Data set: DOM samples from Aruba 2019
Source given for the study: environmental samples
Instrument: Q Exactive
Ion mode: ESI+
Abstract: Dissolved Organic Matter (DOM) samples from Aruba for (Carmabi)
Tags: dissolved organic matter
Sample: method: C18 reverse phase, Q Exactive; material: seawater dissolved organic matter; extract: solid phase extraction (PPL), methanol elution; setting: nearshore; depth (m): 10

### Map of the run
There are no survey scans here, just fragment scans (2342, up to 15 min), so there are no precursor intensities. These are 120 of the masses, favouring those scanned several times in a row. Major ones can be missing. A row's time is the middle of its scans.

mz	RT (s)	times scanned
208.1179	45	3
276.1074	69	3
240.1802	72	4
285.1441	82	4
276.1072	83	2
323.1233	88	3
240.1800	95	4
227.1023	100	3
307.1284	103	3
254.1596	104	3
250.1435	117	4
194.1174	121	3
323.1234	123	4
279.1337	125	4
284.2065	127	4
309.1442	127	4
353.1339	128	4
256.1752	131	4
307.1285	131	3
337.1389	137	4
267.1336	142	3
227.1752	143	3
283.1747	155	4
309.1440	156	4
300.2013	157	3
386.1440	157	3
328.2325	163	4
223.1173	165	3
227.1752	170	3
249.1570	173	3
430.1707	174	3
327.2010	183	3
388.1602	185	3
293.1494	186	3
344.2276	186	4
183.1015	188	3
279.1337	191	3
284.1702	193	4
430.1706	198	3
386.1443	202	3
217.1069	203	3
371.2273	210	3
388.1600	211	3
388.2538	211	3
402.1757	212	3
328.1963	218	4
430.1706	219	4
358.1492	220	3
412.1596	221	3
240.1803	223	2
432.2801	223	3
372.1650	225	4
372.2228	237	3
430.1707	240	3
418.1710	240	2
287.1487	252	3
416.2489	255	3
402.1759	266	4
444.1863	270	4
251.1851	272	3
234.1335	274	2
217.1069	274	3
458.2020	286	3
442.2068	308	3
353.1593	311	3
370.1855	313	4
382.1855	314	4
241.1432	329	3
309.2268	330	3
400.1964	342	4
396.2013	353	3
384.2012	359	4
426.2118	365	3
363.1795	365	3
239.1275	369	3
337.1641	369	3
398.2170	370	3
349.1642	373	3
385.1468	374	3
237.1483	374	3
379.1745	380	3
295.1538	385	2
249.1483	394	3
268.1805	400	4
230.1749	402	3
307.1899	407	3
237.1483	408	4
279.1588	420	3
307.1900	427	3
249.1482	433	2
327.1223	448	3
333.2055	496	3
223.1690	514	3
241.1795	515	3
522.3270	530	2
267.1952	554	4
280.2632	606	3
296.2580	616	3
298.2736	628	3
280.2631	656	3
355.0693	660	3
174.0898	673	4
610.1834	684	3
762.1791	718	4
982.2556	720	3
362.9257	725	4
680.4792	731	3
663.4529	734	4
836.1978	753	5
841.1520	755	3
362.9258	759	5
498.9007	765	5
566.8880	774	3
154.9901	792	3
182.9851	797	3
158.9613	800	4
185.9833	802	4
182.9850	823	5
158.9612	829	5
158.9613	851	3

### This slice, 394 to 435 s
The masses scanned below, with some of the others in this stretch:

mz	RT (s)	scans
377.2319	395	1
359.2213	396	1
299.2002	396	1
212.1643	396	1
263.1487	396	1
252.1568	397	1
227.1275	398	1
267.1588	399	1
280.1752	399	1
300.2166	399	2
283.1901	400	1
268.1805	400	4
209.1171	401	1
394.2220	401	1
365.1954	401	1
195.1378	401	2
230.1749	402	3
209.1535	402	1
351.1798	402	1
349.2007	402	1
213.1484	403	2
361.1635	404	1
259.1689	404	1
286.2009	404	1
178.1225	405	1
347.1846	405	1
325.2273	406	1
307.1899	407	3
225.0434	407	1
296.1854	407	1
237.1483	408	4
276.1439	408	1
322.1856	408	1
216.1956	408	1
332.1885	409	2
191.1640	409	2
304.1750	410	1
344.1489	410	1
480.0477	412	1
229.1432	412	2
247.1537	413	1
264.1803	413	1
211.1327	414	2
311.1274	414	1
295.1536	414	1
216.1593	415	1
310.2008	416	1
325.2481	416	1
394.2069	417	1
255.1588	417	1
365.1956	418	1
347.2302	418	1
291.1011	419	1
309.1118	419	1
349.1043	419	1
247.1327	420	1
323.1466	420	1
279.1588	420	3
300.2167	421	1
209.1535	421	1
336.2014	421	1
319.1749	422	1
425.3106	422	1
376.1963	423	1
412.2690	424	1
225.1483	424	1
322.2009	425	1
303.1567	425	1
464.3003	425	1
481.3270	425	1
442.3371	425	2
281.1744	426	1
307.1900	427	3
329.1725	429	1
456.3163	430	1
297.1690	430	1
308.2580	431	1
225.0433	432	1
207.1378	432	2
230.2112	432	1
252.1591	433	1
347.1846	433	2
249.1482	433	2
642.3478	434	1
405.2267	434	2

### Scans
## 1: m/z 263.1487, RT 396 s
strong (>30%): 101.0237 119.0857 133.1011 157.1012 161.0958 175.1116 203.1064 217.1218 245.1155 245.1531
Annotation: Likely formula C12H22O6 ([M+H]+, ion C12H23O6+). A better scan would help confirm this. (p = 0.75).
Assigned peaks: 161.0958 C11H13O+; 133.1011 C10H13+; 119.0857 C9H11+; 101.0237 C4H5O3+ loss of C8H18O3

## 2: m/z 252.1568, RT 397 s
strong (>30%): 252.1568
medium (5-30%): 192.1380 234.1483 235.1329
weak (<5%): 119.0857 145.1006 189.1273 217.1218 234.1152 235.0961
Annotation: Composition C12H23NNaO3+; not identified further. This ion alone may not settle the call.

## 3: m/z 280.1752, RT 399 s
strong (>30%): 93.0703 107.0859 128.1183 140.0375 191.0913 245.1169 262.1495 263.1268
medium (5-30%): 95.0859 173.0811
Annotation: Tentative composition C12H26NO6+. This spectrum alone may not be enough to confirm it.

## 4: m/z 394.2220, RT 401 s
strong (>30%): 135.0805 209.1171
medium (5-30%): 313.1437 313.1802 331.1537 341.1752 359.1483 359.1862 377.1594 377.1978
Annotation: [M+NH4]+ of C21H28O6; probably Bisphenol A bis(2,3-dihydroxypropyl) ether, CC(C)(c1ccc(OCC(O)CO)cc1)c1ccc(OCC(O)CO)cc1 or a near isomer. (p = 0.88).
Chance of each structure for C21H28O6 [M+NH4]+: Bisphenol A bis(2,3-dihydroxypropyl) ether, CC(C)(c1ccc(OCC(O)CO)cc1)c1ccc(OCC(O)CO)cc1 44%; not listed 56%
Assigned peaks: 359.1862 C21H27O5+ loss of H2O + NH3; 341.1752 C21H25O4+ loss of 2 H2O + NH3; 331.1537 C19H23O5+; 313.1802 C20H25O3+; 313.1437 C19H21O4+; 209.1171 C12H17O3+ loss of C9H15NO3; 135.0805 C9H11O+

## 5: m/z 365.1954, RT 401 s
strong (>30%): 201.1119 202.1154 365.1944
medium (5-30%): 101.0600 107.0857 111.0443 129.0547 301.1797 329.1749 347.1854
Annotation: Likely formula C20H28O6 ([M+H]+, ion C20H29O6+). (p = 0.86).
Assigned peaks: 365.1944 C20H29O6+ (precursor); 347.1854 C20H27O5+ loss of H2O; 329.1749 C20H25O4+ loss of 2 H2O; 301.1797 C19H25O3+ loss of CH2O2 + H2O; 201.1119 C10H17O4+ loss of C10H12O2; 129.0547 C6H9O3+; 111.0443 C6H7O2+; 107.0857 C8H11+; 101.0600 C5H9O2+

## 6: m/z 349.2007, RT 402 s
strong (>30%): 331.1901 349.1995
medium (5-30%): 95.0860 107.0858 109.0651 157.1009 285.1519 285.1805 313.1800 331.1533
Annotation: Likely formula C20H28O5 ([M+H]+, ion C20H29O5+). (p = 0.87).
Assigned peaks: 349.1995 C20H29O5+ (precursor); 331.1901 C20H27O4+ loss of H2O; 313.1800 C20H25O3+ loss of 2 H2O; 157.1009 C12H13+ loss of C8H16O5; 109.0651 C7H9O+; 107.0858 C8H11+; 95.0860 C7H11+

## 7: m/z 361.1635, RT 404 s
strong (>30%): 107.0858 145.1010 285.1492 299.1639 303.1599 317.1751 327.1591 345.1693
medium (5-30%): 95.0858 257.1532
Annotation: Tentative composition C20H25O6+. (p = 0.80).
Assigned peaks: 317.1751 C19H25O4+ loss of CO2; 303.1599 C18H23O4+ loss of C2H2O2; 299.1639 C19H23O3+ loss of CH2O3; 285.1492 C18H21O3+ loss of C2H4O3; 257.1532 C17H21O2+ loss of C3H4O4; 145.1010 C11H13+; 107.0858 C8H11+; 95.0858 C7H11+

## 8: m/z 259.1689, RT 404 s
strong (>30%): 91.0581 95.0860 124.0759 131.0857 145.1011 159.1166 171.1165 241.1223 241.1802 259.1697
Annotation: Composition C17H23O2+; not identified further. (p = 1.00).
Assigned peaks: 259.1697 C17H23O2+ (precursor); 171.1165 C13H15+ loss of C4H8O2; 159.1166 C12H15+ loss of C5H8O2; 145.1011 C11H13+ loss of C6H10O2; 131.0857 C10H11+ loss of C7H12O2; 95.0860 C7H11+ loss of C10H12O2

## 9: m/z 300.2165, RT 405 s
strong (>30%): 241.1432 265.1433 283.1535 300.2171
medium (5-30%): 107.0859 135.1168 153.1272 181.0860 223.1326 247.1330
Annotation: Likely formula C16H30NO4 ([M]+, ion C16H30NO4+). (p = 0.77).
Assigned peaks: 300.2171 C16H30NO4+ (precursor); 241.1432 C13H21O4+ loss of C3H9N; 223.1326 C13H19O3+; 153.1272 C10H17O+ loss of C6H13NO3; 135.1168 C10H15+ loss of C6H15NO4; 107.0859 C8H11+ loss of C8H19NO4

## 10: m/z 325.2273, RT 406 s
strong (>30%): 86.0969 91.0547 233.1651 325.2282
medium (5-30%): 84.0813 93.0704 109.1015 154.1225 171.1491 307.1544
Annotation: [M]+ of C21H29N2O, probably Denatonium, CC[N+](CC)(CC(=O)Nc1c(C)cccc1C)Cc1ccccc1. (p = 0.80).
Chance of each structure for C21H29N2O [M]+: Denatonium, CC[N+](CC)(CC(=O)Nc1c(C)cccc1C)Cc1ccccc1 80%; not listed 20%
Assigned peaks: 325.2282 C21H29N2O+ (precursor); 233.1651 C14H21N2O+ loss of C7H8; 171.1491 C9H19N2O+ loss of C12H10; 154.1225 C9H16NO+ loss of C12H13N; 109.1015 C8H13+; 93.0704 C7H9+; 91.0547 C7H7+ benzyl/tropylium; 86.0969 C5H12N+; 84.0813 C5H10N+

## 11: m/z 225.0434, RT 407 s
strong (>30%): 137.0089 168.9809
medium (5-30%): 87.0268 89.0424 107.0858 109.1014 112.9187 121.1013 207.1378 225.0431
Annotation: Losses from the precursor: C4H8 to 168.9809. Formula: undetermined. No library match.

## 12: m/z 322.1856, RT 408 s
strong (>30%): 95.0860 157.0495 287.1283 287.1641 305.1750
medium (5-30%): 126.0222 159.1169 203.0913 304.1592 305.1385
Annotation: Tentative composition C14H28NO7+. (p = 0.65).
Assigned peaks: 203.0913 C9H15O5+ loss of C5H13NO2; 159.1169 C12H15+; 157.0495 C7H9O4+; 95.0860 C7H11+

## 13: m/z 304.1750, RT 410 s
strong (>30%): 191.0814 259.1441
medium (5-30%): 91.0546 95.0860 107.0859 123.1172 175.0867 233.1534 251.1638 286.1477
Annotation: Tentative composition C14H26NO6+. A better scan would help confirm this. Much of the strong signal is not assigned to this ion.

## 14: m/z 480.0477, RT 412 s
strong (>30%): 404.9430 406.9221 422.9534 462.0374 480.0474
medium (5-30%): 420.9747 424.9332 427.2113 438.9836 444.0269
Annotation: Losses from the precursor: H2O to 462.0374, C3H9N to 420.9747. Formula: undetermined. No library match.

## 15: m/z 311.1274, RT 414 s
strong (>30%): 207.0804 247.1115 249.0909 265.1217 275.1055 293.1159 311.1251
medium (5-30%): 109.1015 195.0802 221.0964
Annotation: Likely formula C19H18O4 ([M+H]+, ion C19H19O4+). (p = 0.72).
Assigned peaks: 311.1251 C19H19O4+ (precursor); 265.1217 C18H17O2+ loss of CH2O2; 249.0909 C17H13O2+ loss of C2H6O2; 247.1115 C18H15O+ loss of CH2O2 + H2O; 221.0964 C16H13O+ loss of C3H6O3; 207.0804 C15H11O+ loss of C4H8O3; 195.0802 C14H11O+ loss of C5H8O3; 109.1015 C8H13+

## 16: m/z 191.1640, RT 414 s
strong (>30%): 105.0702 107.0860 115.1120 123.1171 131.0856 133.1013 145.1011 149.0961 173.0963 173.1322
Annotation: Likely formula C10H22O3 ([M+H]+, ion C10H23O3+).

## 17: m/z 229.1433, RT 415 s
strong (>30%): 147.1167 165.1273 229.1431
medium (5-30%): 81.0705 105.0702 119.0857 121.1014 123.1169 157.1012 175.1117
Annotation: [M+H]+ of C12H20O4. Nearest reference: FA 12:2;O2; the fit is partial. (fatty acid).
Assigned peaks: 229.1431 C12H21O4+ (precursor); 175.1117 C12H15O+ loss of 3 H2O; 165.1273 C11H17O+ loss of CH2O2 + H2O; 157.1012 C12H13+; 147.1167 C11H15+; 123.1169 C9H15+ loss of C3H6O4; 121.1014 C9H13+ loss of C3H8O4; 119.0857 C9H11+; 105.0702 C8H9+; 81.0705 C6H9+ loss of C6H12O4

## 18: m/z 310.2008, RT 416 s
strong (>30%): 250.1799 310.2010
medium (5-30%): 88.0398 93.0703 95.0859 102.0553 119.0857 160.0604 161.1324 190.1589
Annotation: Composition C17H28NO4+; not identified further. (p = 1.00).
Assigned peaks: 310.2010 C17H28NO4+ (precursor); 250.1799 C15H24NO2+ loss of C2H4O2; 190.1589 C13H20N+ loss of C4H8O4; 161.1324 C12H17+ loss of C5H11NO4; 160.0604 C6H10NO4+ loss of C11H18; 119.0857 C9H11+ loss of C8H17NO4; 102.0553 C4H8NO2+; 95.0859 C7H11+; 93.0703 C7H9+; 88.0398 C3H6NO2+

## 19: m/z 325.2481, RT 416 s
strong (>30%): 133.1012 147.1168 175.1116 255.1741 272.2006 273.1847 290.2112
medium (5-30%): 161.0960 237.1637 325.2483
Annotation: Likely formula C18H32N2O3 ([M+H]+, ion C18H33N2O3+). A better scan would help confirm this. (p = 0.75).
Assigned peaks: 325.2483 C18H33N2O3+ (precursor); 290.2112 C18H28NO2+ loss of H2O + NH3; 272.2006 C18H26NO+ loss of 2 H2O + NH3; 175.1116 C12H15O+; 161.0960 C11H13O+; 147.1168 C11H15+ loss of C7H18N2O3; 133.1012 C10H13+ loss of C8H20N2O3

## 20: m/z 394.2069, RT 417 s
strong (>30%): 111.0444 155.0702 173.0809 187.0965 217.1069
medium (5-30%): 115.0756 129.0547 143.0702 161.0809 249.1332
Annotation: Likely formula C17H28O9 ([M+NH4]+, ion C17H32NO9+). (p = 0.92). Class: Carboxylic acids and derivatives.
Chance of each structure for C17H28O9 [M+NH4]+: COC(=O)CCCCC(=O)OCCOCCOC(=O)CCCCC(=O)O (in silico) 14%; not listed 86%
Assigned peaks: 249.1332 C11H21O6+ loss of C6H11NO3; 217.1069 C10H17O5+ loss of C7H15NO4; 187.0965 C9H15O4+; 173.0809 C8H13O4+; 161.0809 C7H13O4+; 155.0702 C8H11O3+; 143.0702 C7H11O3+; 129.0547 C6H9O3+; 115.0756 C6H11O2+; 111.0444 C6H7O2+

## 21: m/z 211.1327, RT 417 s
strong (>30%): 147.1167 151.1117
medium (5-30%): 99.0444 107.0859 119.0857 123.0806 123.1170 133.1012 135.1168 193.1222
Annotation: Comes out with scan 17, and together they fit one molecule, C12H20O4, as [M+H]+ there and [M+H-H2O]+ here. The ion is then C12H19O3+.
Assigned peaks: 193.1222 C12H17O2+ loss of H2O; 151.1117 C10H15O+ loss of C2H4O2; 147.1167 C11H15+ loss of CH2O2 + H2O; 135.1168 C10H15+ loss of C2H4O3; 133.1012 C10H13+ loss of C2H6O3; 123.1170 C9H15+ loss of C3H4O3; 123.0806 C8H11O+ loss of C4H8O2; 119.0857 C9H11+ loss of C3H8O3; 107.0859 C8H11+ loss of C4H8O3; 99.0444 C5H7O2+ loss of C7H12O

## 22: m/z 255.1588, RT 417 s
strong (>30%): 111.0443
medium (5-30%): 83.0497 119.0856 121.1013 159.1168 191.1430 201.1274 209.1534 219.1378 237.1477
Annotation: Likely formula C14H22O4 ([M+H]+, ion C14H23O4+). (p = 0.96).
Assigned peaks: 237.1477 C14H21O3+ loss of H2O; 219.1378 C14H19O2+ loss of 2 H2O; 209.1534 C13H21O2+ loss of CH2O2; 201.1274 C14H17O+ loss of 3 H2O; 191.1430 C13H19O+ loss of CH2O2 + H2O; 159.1168 C12H15+; 121.1013 C9H13+ loss of C5H10O4; 119.0856 C9H11+ loss of C5H12O4; 111.0443 C6H7O2+ loss of C8H16O2; 83.0497 C5H7O+ loss of C9H16O3

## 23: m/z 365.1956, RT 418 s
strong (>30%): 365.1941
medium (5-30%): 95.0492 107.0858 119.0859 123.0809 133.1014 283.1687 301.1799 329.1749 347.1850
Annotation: Likely formula C20H28O6 ([M+H]+, ion C20H29O6+). (p = 0.84).
Assigned peaks: 365.1941 C20H29O6+ (precursor); 347.1850 C20H27O5+ loss of H2O; 329.1749 C20H25O4+ loss of 2 H2O; 301.1799 C19H25O3+ loss of CH2O2 + H2O; 283.1687 C19H23O2+; 133.1014 C10H13+; 123.0809 C8H11O+; 119.0859 C9H11+; 107.0858 C8H11+; 95.0492 C6H7O+

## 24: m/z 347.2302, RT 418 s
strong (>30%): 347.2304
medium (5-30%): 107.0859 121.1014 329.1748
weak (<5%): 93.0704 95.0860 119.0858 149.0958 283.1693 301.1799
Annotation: Elutes with scan 19, and the two masses fit one molecule, C18H32N2O3, as [M+H]+ there and [M+Na]+ here. Without that clue: Fragments with one fitting formula: 149.0958 C10H13O+, 121.1014 C9H13+, 119.0858 C9H11+, 107.0859 C8H11+, 95.0860 C7H11+, 93.0704 C7H9+. Formula: undetermined. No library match.

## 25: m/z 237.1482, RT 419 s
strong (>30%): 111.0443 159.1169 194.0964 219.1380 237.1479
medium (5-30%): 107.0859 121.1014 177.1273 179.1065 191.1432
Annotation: Composition C14H21O3+; not identified further. (p = 1.00).
Chance of each structure for C14H20O3 [M+H]+: CC(=O)C=C(C)C12OOC(C=C1C)CC2(C)C 7%; CC(=O)C=C(C)C12OC1(C)C1OC1CC2(C)C 4%; not listed 89%
Assigned peaks: 237.1479 C14H21O3+ (precursor); 219.1380 C14H19O2+ loss of H2O; 191.1432 C13H19O+ loss of CH2O2; 179.1065 C11H15O2+ loss of C3H6O; 177.1273 C12H17O+ loss of C2H4O2; 159.1169 C12H15+ loss of C2H6O3; 121.1014 C9H13+ loss of C5H8O3; 111.0443 C6H7O2+ loss of C8H14O; 107.0859 C8H11+ loss of C6H10O3

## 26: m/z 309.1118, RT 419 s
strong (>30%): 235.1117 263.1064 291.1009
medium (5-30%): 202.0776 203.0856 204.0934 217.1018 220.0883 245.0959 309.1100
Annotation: Composition C19H17O4+; not identified further. (p = 1.00).
Assigned peaks: 309.1100 C19H17O4+ (precursor); 291.1009 C19H15O3+ loss of H2O; 263.1064 C18H15O2+ loss of CH2O2; 245.0959 C18H13O+ loss of CH2O2 + H2O; 235.1117 C17H15O+ loss of C2H2O3; 220.0883 C16H12O+•; 217.1018 C17H13+ loss of C2H4O4; 204.0934 C16H12+•; 203.0856 C16H11+ loss of C3H6O4; 202.0776 C16H10+•

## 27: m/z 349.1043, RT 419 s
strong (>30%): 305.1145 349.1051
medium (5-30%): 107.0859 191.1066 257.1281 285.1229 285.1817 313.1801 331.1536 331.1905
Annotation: Tentative composition C19H18NaO5+. (p = 0.80).
Assigned peaks: 349.1051 C19H18NaO5+ (precursor); 305.1145 C18H18NaO3+ loss of CO2; 191.1066 C12H15O2+ loss of C7H3NaO3; 107.0859 C8H11+

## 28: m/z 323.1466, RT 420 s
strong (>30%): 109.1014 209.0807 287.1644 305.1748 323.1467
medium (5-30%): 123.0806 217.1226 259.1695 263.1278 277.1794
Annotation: Composition C15H24NaO6+; not identified further. This ion alone may not settle the call. (p = 0.94).
Assigned peaks: 323.1467 C15H24NaO6+ (precursor); 263.1278 C15H19O4+; 217.1226 C14H17O2+; 209.0807 C11H13O4+; 123.0806 C8H11O+; 109.1014 C8H13+

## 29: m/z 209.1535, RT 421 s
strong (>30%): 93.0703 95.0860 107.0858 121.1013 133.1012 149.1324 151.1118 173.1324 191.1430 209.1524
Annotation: Composition C13H21O2+; not identified further. (p = 1.00).
Assigned peaks: 209.1524 C13H21O2+ (precursor); 191.1430 C13H19O+ loss of H2O; 173.1324 C13H17+ loss of 2 H2O; 151.1118 C10H15O+ loss of C3H6O; 149.1324 C11H17+ loss of C2H4O2; 133.1012 C10H13+ loss of C3H8O2; 121.1013 C9H13+ loss of C4H8O2; 107.0858 C8H11+ loss of C5H10O2; 95.0860 C7H11+ loss of C6H10O2; 93.0703 C7H9+ loss of C6H12O2

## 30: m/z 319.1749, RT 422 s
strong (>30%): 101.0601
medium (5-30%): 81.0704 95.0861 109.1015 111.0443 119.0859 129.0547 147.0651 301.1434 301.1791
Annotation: Composition C15H27O7+; not identified further. This ion alone may not settle the call. (p = 0.96).
Assigned peaks: 147.0651 C6H11O4+ loss of C9H16O3; 129.0547 C6H9O3+ loss of C9H18O4; 119.0859 C9H11+; 111.0443 C6H7O2+; 109.1015 C8H13+; 101.0601 C5H9O2+; 95.0861 C7H11+; 81.0704 C6H9+

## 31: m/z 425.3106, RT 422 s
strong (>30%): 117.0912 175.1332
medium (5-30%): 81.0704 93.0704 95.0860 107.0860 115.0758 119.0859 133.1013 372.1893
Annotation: [M+H]+ of C21H44O8; probably PPG (7), CC(O)COC(C)COC(C)COC(C)COC(C)COC(C)COC(C)CO or a near isomer. (p = 0.79). Class: Organooxygen compounds.
Chance of each structure for C21H44O8 [M+H]+: PPG (7), CC(O)COC(C)COC(C)COC(C)COC(C)COC(C)COC(C)CO 29%; CC(O)COCC(C)OCC(C)OCC(C)OCC(C)OCC(C)OCC(C)O 5%; OCCCOCCCOCCCOCCCOCCCOCCCOCCCO 4%; not listed 62%
Assigned peaks: 175.1332 C9H19O3+; 133.1013 C10H13+; 119.0859 C9H11+; 117.0912 C6H13O2+; 115.0758 C6H11O2+; 107.0860 C8H11+; 95.0860 C7H11+; 93.0704 C7H9+; 81.0704 C6H9+

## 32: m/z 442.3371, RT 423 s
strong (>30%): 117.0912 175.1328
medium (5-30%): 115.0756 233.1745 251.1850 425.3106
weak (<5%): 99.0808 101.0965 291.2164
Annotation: Comes out with scan 31, and the two masses fit one molecule, C21H44O8, as [M+H]+ there and [M+NH4]+ here. [M+NH4]+ of C21H44O8, probably PPG (7), CC(O)COC(C)COC(C)COC(C)COC(C)COC(C)COC(C)CO. (p = 0.76). Class: Organooxygen compounds.
Chance of each structure for C21H44O8 [M+NH4]+: PPG (7), CC(O)COC(C)COC(C)COC(C)COC(C)COC(C)COC(C)CO 76%; CC(O)COCC(C)OCC(C)OCC(C)OCC(C)OCC(C)OCC(C)O 4%; not listed 20%
Assigned peaks: 425.3106 C21H45O8+ loss of NH3; 251.1850 C12H27O5+ loss of C9H21NO3; 233.1745 C12H25O4+; 175.1328 C9H19O3+; 117.0912 C6H13O2+; 115.0756 C6H11O2+

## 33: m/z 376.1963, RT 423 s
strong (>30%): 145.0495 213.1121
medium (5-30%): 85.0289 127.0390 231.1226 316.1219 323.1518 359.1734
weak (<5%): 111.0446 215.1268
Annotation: Likely formula C17H26O8 ([M+NH4]+, ion C17H30NO8+). (p = 0.94).
Assigned peaks: 231.1226 C11H19O5+ loss of C6H11NO3; 213.1121 C11H17O4+ loss of C6H13NO4; 145.0495 C6H9O4+; 127.0390 C6H7O3+; 111.0446 C6H7O2+; 85.0289 C4H5O2+

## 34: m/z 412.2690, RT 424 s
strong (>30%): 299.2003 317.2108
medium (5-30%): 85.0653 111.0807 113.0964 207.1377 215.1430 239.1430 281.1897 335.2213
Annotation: Likely formula C22H34O6 ([M+NH4]+, ion C22H38NO6+). (p = 0.99).
Assigned peaks: 335.2213 C20H31O4+ loss of C2H7NO2; 317.2108 C20H29O3+; 299.2003 C20H27O2+; 281.1897 C20H25O+; 215.1430 C15H19O+; 207.1377 C13H19O2+; 113.0964 C7H13O+; 111.0807 C7H11O+; 85.0653 C5H9O+

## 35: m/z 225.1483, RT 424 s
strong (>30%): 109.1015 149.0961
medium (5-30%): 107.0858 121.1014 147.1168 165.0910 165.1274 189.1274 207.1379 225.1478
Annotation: Likely formula C13H20O3 ([M+H]+, ion C13H21O3+). (p = 0.90).
Assigned peaks: 225.1478 C13H21O3+ (precursor); 207.1379 C13H19O2+ loss of H2O; 189.1274 C13H17O+ loss of 2 H2O; 165.1274 C11H17O+ loss of C2H4O2; 165.0910 C10H13O2+ loss of C3H8O; 149.0961 C10H13O+ loss of C3H8O2; 147.1168 C11H15+ loss of C2H6O3; 121.1014 C9H13+ loss of C4H8O3; 109.1015 C8H13+ loss of C5H8O3; 107.0858 C8H11+ loss of C5H10O3

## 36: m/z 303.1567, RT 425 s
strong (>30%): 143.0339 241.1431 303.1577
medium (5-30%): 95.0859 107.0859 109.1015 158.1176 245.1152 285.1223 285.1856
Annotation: Tentative composition C16H24NaO4+. (p = 0.60).
Assigned peaks: 303.1577 C16H24NaO4+ (precursor); 245.1152 C13H18NaO3+ loss of C3H6O; 241.1431 C13H21O4+ loss of C3H3Na; 143.0339 C6H7O4+ loss of C10H17Na; 109.1015 C8H13+ loss of C8H11NaO4; 107.0859 C8H11+ loss of C8H13NaO4; 95.0859 C7H11+

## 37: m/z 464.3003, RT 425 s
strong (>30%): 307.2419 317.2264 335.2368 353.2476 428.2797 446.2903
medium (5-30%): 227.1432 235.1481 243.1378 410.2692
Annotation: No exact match. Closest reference: a known compound, CC(CCC(=O)OCCN)C1CCC2C3C(O)CC4CC(O)CCC4(C)C3CC(=O)C12C ([M+H]+ 450.3214), shifted by +13.9793 (+O -H2). Formula C26H41NO6, [M+H]+. Likely change: CH2 oxidized to a carbonyl. The formula is firmer than the structure.
Assigned peaks: 446.2903 C26H40NO5+ loss of H2O; 428.2797 C26H38NO4+ loss of 2 H2O; 410.2692 C26H36NO3+ loss of 3 H2O; 353.2476 C24H33O2+; 335.2368 C24H31O+; 317.2264 C24H29+; 307.2419 C23H31+; 243.1378 C16H19O2+; 227.1432 C16H19O+

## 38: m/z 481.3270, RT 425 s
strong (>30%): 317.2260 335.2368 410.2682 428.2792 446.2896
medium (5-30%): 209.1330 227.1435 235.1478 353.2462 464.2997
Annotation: Elutes with scan 37, and the two masses fit one molecule, C26H41NO6, as [M+H]+ there and [M+NH4]+ here. Tentatively 7-oxo-glycodeoxycholate, CC(CCC(=O)NCC(=O)O)C1CCC2C3C(=O)CC4CC(O)CCC4(C)C3CC(O)C12C or a related isomer (C26H41NO6, [M+NH4]+). (p = 0.52). Class: Steroids and steroid derivatives.
Chance of each structure for C26H41NO6 [M+NH4]+: 7-oxo-glycodeoxycholate, CC(CCC(=O)NCC(=O)O)C1CCC2C3C(=O)CC4CC(O)CCC4(C)C3CC(O)C12C 35%; not listed 65%
Assigned peaks: 464.2997 C26H42NO6+ loss of NH3; 446.2896 C26H40NO5+ loss of H2O + NH3; 428.2792 C26H38NO4+ loss of 2 H2O + NH3; 410.2682 C26H36NO3+; 335.2368 C24H31O+; 317.2260 C24H29+; 235.1478 C18H19+; 227.1435 C16H19O+; 209.1330 C16H17+

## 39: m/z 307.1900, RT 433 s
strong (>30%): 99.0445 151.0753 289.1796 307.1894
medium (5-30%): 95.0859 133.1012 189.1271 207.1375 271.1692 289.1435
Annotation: Composition C18H27O4+; not identified further. (p = 1.00).
Assigned peaks: 307.1894 C18H27O4+ (precursor); 289.1796 C18H25O3+ loss of H2O; 271.1692 C18H23O2+ loss of 2 H2O; 207.1375 C13H19O2+ loss of C5H8O2; 189.1271 C13H17O+ loss of C5H10O3; 151.0753 C9H11O2+ loss of C9H16O2; 133.1012 C10H13+ loss of C8H14O4; 99.0445 C5H7O2+; 95.0859 C7H11+

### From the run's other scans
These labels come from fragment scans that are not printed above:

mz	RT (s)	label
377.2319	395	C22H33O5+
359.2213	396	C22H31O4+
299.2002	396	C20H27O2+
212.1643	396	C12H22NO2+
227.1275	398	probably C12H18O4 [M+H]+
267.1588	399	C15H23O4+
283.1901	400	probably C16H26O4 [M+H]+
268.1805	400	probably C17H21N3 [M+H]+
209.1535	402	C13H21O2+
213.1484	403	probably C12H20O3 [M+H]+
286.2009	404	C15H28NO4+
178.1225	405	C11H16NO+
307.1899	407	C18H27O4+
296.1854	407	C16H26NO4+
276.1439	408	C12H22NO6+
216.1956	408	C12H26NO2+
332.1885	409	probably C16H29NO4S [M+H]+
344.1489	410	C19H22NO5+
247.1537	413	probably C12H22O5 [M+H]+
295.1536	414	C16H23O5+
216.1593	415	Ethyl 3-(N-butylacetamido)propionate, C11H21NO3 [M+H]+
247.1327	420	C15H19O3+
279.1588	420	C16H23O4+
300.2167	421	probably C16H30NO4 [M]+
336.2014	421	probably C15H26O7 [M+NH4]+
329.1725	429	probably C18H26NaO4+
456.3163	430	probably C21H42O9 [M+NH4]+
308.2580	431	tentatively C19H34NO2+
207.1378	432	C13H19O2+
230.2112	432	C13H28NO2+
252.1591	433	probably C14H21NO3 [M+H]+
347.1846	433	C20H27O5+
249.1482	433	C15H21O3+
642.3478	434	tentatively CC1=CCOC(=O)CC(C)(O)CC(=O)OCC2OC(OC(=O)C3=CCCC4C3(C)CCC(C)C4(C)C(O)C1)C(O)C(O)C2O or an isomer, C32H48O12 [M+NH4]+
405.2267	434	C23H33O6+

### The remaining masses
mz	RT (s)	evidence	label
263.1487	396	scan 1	probably C12H22O6 [M+H]+
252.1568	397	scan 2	probably C12H23NNaO3+
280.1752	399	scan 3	tentatively C12H26NO6+
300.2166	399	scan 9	probably C16H30NO4 [M]+
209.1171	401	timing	probably [M+H-H2O]+ of the molecule that gives 227.1275 (C12H18O4)
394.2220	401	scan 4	likely Bisphenol A bis(2,3-dihydroxypropyl) ether or an isomer, C21H28O6 [M+NH4]+, usually a lab contaminant
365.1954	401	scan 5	probably C20H28O6 [M+H]+
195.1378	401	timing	probably [M+H-H2O]+ of the molecule that gives 213.1484 (C12H20O3)
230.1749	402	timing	probably [M+NH4]+ of the molecule that gives 213.1484 (C12H20O3)
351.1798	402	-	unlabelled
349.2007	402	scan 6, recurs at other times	probably C20H28O5 [M+H]+ (perhaps background, or a peak's tail)
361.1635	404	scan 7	tentatively C20H25O6+
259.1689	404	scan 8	C17H23O2+
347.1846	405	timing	probably [M+H-H2O]+ of the molecule that gives 365.1954 (C20H28O6)
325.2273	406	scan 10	likely Denatonium, C21H29N2O [M]+, usually a lab contaminant
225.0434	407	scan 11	unlabelled
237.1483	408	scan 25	C14H21O3+
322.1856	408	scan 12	tentatively C14H28NO7+
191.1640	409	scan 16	probably C10H22O3 [M+H]+
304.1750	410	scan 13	tentatively C14H26NO6+ (the spectrum may be mixed)
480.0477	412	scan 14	unlabelled
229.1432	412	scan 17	tentatively FA 12:2;O2 or an isomer, C12H20O4 [M+H]+
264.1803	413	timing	probably [M+NH4]+ of the molecule that gives 247.1537 (C12H22O5)
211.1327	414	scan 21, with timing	probably [M+H-H2O]+ of the molecule that gives 229.1432 (tentatively FA 12:2;O2 or an isomer)
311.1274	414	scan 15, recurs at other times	probably C19H18O4 [M+H]+ (perhaps background, or a peak's tail)
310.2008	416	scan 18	C17H28NO4+
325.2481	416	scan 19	probably C18H32N2O3 [M+H]+
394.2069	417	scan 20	probably C17H28O9 [M+NH4]+
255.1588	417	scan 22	probably C14H22O4 [M+H]+
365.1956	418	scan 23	probably C20H28O6 [M+H]+
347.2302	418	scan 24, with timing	probably [M+Na]+ of the molecule that gives 325.2481 (C18H32N2O3)
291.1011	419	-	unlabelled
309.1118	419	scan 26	C19H17O4+
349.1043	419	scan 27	tentatively C19H18NaO5+
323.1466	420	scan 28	probably C15H24NaO6+
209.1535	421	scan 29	C13H21O2+
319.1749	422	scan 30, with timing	probably [M+H]+ of the molecule that gives 336.2014 (C15H26O7)
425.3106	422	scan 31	likely PPG (7) or an isomer, C21H44O8 [M+H]+, usually a lab contaminant
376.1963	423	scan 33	probably C17H26O8 [M+NH4]+
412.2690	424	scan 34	probably C22H34O6 [M+NH4]+
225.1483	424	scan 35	probably C13H20O3 [M+H]+
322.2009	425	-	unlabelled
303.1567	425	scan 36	tentatively C16H24NaO4+
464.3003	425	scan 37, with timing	probably [M+H]+ of the molecule that gives 481.3270 (tentatively 7-oxo-glycodeoxycholate or an isomer)
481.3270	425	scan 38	tentatively 7-oxo-glycodeoxycholate or an isomer, C26H41NO6 [M+NH4]+
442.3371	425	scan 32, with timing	probably [M+NH4]+ of the molecule that gives 425.3106 (likely PPG (7) or an isomer), usually a lab contaminant
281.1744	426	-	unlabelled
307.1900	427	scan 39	C18H27O4+
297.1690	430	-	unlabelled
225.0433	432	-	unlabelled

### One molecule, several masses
- At 398 s, 2 masses probably come from one molecule, C12H18O4: 227.1275 [M+H]+ and 209.1171 [M+H-H2O]+.
- At 401 s, 2 masses probably come from one molecule, C20H28O6: 365.1954 [M+H]+ and 347.1846 [M+H-H2O]+.
- At 403 s, 3 masses probably come from one molecule, C12H20O3: 213.1484 [M+H]+, 230.1749 [M+NH4]+ and 195.1378 [M+H-H2O]+.
- At 412 s, 2 masses probably come from one molecule, tentatively FA 12:2;O2 or an isomer (C12H20O4): 229.1432 [M+H]+ and 211.1327 [M+H-H2O]+.
- At 413 s, 2 masses probably come from one molecule, C12H22O5: 247.1537 [M+H]+ and 264.1803 [M+NH4]+.
- At 416 s, 2 masses probably come from one molecule, C18H32N2O3: 325.2481 [M+H]+ and 347.2302 [M+Na]+.
- At 421 s, 2 masses probably come from one molecule, C15H26O7: 336.2014 [M+NH4]+ and 319.1749 [M+H]+.
- At 422 s, 2 masses probably come from one molecule, likely PPG (7) or an isomer (C21H44O8), usually a lab contaminant: 425.3106 [M+H]+ and 442.3371 [M+NH4]+.
- At 425 s, 2 masses probably come from one molecule, tentatively 7-oxo-glycodeoxycholate or an isomer (C26H41NO6): 481.3270 [M+NH4]+ and 464.3003 [M+H]+.